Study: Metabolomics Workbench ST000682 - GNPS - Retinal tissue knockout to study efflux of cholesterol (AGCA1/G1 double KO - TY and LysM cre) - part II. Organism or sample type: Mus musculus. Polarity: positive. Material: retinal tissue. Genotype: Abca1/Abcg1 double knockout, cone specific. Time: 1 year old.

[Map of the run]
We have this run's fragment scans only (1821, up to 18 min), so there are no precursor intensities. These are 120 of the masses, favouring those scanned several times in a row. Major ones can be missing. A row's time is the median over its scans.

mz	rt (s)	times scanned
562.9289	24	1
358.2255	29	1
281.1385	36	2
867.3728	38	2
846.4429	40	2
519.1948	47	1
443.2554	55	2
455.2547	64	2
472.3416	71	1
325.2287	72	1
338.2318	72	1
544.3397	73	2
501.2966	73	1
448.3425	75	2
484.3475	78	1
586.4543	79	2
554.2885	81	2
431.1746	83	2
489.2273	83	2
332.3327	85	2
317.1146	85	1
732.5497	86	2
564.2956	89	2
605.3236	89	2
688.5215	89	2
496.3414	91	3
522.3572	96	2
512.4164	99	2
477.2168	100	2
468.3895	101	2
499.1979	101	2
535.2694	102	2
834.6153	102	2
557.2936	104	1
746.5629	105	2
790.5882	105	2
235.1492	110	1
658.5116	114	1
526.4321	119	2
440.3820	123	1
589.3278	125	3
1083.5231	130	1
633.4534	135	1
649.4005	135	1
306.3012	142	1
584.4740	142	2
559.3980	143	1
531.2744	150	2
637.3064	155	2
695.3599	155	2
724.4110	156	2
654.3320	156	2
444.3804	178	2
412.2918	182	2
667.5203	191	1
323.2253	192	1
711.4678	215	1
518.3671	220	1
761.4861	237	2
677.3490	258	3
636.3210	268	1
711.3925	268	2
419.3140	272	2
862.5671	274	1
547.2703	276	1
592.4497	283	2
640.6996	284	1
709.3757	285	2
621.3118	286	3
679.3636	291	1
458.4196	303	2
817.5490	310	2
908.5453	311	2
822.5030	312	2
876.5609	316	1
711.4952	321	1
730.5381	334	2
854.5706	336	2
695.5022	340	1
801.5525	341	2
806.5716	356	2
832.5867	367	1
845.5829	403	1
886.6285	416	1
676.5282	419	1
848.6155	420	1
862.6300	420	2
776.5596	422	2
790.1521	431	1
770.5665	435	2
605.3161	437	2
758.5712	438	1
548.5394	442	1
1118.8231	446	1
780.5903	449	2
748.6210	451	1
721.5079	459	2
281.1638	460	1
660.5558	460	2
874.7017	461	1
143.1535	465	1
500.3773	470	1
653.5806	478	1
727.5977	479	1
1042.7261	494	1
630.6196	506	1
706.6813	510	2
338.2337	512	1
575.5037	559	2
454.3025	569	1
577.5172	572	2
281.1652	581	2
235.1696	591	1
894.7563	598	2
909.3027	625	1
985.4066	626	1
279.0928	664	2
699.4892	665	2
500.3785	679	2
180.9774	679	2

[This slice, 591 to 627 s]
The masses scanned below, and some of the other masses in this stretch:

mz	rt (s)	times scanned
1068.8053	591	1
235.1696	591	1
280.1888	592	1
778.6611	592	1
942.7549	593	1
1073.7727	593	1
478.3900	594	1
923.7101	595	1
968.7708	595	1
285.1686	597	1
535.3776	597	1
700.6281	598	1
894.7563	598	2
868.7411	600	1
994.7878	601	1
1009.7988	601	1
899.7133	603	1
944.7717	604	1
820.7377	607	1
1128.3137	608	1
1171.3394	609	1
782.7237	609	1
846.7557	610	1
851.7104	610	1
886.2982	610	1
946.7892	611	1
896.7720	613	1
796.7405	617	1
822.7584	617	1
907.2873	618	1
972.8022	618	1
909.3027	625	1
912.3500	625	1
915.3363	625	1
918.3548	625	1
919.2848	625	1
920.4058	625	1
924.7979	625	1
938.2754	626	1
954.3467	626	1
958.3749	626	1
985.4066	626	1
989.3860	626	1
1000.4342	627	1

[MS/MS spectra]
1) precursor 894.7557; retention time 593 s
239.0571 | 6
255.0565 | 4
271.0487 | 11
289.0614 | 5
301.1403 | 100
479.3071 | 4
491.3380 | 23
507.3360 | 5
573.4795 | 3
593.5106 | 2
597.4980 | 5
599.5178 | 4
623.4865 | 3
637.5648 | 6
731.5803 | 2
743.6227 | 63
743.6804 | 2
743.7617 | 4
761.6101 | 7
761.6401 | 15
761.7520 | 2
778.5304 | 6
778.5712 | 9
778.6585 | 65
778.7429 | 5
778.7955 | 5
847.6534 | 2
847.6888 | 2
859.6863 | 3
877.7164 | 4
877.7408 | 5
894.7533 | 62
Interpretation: Best ion formula, uncertain: C57H100NO6+.
Annotated peaks: 894.7533 C57H100NO6+ (precursor); 778.7429 C53H96NO2+; 778.6585 C55H86O2+•; 761.6401 C51H85O4+; 743.6227 C47H83O6+; 491.3380 C29H47O6+

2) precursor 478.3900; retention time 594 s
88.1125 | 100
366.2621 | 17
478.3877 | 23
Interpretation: Best ion formula, uncertain: C29H52NO4+. Likely class: Steroids and steroid derivatives.
Annotated peaks: 478.3877 C29H52NO4+ (precursor); 366.2621 C21H36NO4+; 88.1125 C5H14N+

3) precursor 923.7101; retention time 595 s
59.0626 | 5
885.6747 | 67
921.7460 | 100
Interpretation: Best ion formula, uncertain: C59H96NaO6+. This ion alone may not settle the call.

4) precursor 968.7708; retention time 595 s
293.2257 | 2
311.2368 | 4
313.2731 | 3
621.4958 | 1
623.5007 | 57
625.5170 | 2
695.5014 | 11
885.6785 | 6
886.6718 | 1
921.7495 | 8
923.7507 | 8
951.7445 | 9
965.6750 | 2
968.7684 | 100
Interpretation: Level 3: TG 60:12 | C63H98O6 | [M+NH4]+.
Annotated peaks: 968.7684 C63H102NO6+ (precursor); 951.7445 C63H99O6+; 923.7507 C62H99O5+; 695.5014 C47H67O4+; 623.5007 C41H67O4+; 313.2731 C19H37O3+; 311.2368 C22H31O+; 293.2257 C22H29+

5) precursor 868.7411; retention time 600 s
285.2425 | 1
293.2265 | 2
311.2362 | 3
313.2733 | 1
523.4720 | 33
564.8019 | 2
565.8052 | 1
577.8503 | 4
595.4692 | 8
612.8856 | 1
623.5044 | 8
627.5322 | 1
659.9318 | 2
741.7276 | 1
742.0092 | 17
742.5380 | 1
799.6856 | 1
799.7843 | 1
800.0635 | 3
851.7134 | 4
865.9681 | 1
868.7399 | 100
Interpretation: triacylglycerol; TG 52:6; C55H94O6; [M+NH4]+.
Annotated peaks: 868.7399 C55H98NO6+ (precursor); 851.7134 C55H95O6+; 623.5044 C41H67O4+; 595.4692 C39H63O4+; 523.4720 C33H63O4+; 311.2362 C22H31O+; 293.2265 C22H29+

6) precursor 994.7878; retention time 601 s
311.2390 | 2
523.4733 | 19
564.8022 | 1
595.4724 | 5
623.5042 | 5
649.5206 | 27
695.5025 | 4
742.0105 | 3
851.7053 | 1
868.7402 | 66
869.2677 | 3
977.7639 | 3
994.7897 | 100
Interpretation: Best ion formula, uncertain: C65H104NO6+. Likely class: Glycerolipids.
Annotated peaks: 994.7897 C65H104NO6+ (precursor); 977.7639 C65H101O6+; 868.7402 C55H98NO6+; 695.5025 C47H67O4+; 649.5206 C43H69O4+; 623.5042 C41H67O4+; 595.4724 C39H63O4+

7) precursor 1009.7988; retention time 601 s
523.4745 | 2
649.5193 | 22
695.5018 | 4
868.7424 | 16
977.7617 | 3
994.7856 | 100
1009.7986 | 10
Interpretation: Best ion formula, uncertain: C65H105N2O6+. This ion alone may not settle the call.

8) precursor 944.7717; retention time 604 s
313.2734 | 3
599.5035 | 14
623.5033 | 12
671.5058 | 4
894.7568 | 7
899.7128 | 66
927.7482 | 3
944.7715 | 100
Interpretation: Lipid: TG 58:10 (C61H98O6, [M+NH4]+).
Annotated peaks: 944.7715 C61H102NO6+ (precursor); 927.7482 C61H99O6+; 899.7128 C59H95O6+; 894.7568 C57H100NO6+; 671.5058 C45H67O4+; 623.5033 C41H67O4+; 599.5035 C39H67O4+; 313.2734 C19H37O3+

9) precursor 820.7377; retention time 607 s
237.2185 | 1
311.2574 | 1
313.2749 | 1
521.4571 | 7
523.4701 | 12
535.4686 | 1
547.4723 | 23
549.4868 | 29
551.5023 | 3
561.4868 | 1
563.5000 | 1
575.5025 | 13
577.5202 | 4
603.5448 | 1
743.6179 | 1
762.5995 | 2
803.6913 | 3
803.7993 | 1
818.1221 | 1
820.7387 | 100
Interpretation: triacylglycerol; TG 48:2; C51H94O6; [M+NH4]+. Only the total of carbons and double bonds is known.
Annotated peaks: 820.7387 C51H98NO6+ (precursor); 577.5202 C37H69O4+; 575.5025 C37H67O4+; 563.5000 C36H67O4+; 551.5023 C35H67O4+; 549.4868 C35H65O4+; 547.4723 C35H63O4+; 523.4701 C33H63O4+; 521.4571 C33H61O4+; 313.2749 C19H37O3+

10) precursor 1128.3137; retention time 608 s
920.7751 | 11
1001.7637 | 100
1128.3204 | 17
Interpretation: Likely siloxane background ion. A better scan would help confirm this.

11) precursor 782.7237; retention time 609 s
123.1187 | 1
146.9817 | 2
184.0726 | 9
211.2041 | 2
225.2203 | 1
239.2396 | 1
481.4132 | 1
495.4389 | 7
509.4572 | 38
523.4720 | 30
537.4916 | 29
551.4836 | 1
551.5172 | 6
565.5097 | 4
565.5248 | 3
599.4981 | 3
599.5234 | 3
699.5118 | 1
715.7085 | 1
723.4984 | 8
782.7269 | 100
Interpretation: Lipid: TG 45:0 (C48H92O6, [M+NH4]+).
Annotated peaks: 782.7269 C48H96NO6+ (precursor); 599.5234 C36H71O6+; 523.4720 C33H63O4+; 509.4572 C32H61O4+; 495.4389 C31H59O4+

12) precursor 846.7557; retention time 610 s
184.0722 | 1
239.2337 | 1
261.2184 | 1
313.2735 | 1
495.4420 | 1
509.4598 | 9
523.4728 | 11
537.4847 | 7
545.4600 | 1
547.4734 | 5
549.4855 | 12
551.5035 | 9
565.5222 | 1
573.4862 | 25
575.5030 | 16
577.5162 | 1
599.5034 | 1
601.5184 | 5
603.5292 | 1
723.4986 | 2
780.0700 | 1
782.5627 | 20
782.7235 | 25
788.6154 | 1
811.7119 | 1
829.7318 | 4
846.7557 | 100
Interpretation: The ion is C53H100NO6+. Likely class: Glycerolipids.
Annotated peaks: 846.7557 C53H100NO6+ (precursor); 829.7318 C53H97O6+; 782.7235 C48H96NO6+; 601.5184 C39H69O4+; 577.5162 C37H69O4+; 575.5030 C37H67O4+; 573.4862 C37H65O4+; 551.5035 C35H67O4+; 549.4855 C35H65O4+; 547.4734 C35H63O4+; 537.4847 C34H65O4+; 523.4728 C33H63O4+; 495.4420 C31H59O4+

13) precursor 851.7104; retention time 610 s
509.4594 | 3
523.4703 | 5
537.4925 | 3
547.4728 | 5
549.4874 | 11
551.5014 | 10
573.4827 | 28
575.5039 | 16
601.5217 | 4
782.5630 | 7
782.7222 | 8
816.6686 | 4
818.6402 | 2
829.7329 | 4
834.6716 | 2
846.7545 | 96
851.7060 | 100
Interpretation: Best ion formula, uncertain: C53H96NaO6+.

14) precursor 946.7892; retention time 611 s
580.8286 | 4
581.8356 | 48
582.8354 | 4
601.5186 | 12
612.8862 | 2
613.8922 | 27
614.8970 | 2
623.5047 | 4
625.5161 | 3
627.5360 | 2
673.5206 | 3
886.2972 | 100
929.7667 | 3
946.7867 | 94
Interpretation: The ion is C61H104NO6+. Much of the strong signal is not assigned to this ion.

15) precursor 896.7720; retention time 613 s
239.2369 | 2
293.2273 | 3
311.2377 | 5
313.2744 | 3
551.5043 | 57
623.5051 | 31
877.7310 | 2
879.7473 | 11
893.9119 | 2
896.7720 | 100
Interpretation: Lipid: TG 54:6 (C57H98O6, [M+NH4]+).
Annotated peaks: 896.7720 C57H102NO6+ (precursor); 879.7473 C57H99O6+; 623.5051 C41H67O4+; 551.5043 C35H67O4+; 313.2744 C19H37O3+; 311.2377 C22H31O+; 293.2273 C22H29+

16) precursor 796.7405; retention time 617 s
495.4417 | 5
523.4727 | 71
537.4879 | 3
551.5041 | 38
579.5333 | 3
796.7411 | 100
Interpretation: triacylglycerol; TG 46:0; C49H94O6; [M+NH4]+.
Annotated peaks: 796.7411 C49H98NO6+ (precursor); 579.5333 C37H71O4+; 551.5041 C35H67O4+; 537.4879 C34H65O4+; 523.4727 C33H63O4+; 495.4417 C31H59O4+

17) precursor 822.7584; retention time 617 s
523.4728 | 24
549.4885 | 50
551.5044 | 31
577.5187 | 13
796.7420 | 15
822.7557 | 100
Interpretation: The ion is C51H100NO6+. Likely class: Glycerolipids.
Annotated peaks: 822.7557 C51H100NO6+ (precursor); 796.7420 C49H98NO6+; 577.5187 C37H69O4+; 551.5044 C35H67O4+; 549.4885 C35H65O4+; 523.4728 C33H63O4+

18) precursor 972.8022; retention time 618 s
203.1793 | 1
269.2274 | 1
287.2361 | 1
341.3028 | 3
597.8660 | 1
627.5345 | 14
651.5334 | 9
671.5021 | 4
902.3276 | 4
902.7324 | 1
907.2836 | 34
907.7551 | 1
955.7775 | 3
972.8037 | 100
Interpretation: [M+NH4]+ of TG 60:10, C63H102O6 (rule-based lipid annotation).
Annotated peaks: 972.8037 C63H106NO6+ (precursor); 955.7775 C63H103O6+; 907.7551 C62H99O4+; 671.5021 C45H67O4+; 651.5334 C43H71O4+; 627.5345 C41H71O4+

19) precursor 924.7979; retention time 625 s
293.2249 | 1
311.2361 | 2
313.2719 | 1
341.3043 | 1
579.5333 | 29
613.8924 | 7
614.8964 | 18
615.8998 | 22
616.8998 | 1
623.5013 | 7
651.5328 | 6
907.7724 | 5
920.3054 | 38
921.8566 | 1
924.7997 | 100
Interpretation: triacylglycerol; TG 56:6; C59H102O6; [M+NH4]+.
Annotated peaks: 924.7997 C59H106NO6+ (precursor); 907.7724 C59H103O6+; 651.5328 C43H71O4+; 623.5013 C41H67O4+; 579.5333 C37H71O4+; 311.2361 C22H31O+

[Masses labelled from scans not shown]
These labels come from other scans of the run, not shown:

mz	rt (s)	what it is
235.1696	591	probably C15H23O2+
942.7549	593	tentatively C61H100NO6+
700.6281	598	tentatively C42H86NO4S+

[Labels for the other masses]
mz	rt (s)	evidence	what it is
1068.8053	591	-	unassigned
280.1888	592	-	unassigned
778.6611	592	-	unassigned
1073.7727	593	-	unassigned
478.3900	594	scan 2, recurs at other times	tentatively C29H52NO4+ (perhaps background, or a peak's tail)
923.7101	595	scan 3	tentatively C59H96NaO6+
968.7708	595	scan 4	TG 60:12, C63H98O6 [M+NH4]+
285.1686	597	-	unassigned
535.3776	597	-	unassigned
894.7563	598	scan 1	tentatively C57H100NO6+
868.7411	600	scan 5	TG 52:6, C55H94O6 [M+NH4]+
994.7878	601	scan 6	tentatively C65H104NO6+
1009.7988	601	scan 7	tentatively C65H105N2O6+
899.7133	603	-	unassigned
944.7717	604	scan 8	TG 58:10, C61H98O6 [M+NH4]+
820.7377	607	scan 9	TG 48:2, C51H94O6 [M+NH4]+
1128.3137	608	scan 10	probably a siloxane background ion
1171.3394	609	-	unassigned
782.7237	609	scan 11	TG 45:0, C48H92O6 [M+NH4]+
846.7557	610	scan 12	C53H100NO6+
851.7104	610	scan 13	tentatively C53H96NaO6+
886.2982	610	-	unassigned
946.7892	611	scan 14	probably C61H104NO6+ (the spectrum may be mixed)
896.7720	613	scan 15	TG 54:6, C57H98O6 [M+NH4]+
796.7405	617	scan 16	TG 46:0, C49H94O6 [M+NH4]+
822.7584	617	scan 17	C51H100NO6+
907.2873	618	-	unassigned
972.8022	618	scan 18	TG 60:10, C63H102O6 [M+NH4]+
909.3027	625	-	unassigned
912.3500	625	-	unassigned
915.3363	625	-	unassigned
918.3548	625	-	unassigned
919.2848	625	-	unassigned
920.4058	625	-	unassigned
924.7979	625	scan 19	TG 56:6, C59H102O6 [M+NH4]+
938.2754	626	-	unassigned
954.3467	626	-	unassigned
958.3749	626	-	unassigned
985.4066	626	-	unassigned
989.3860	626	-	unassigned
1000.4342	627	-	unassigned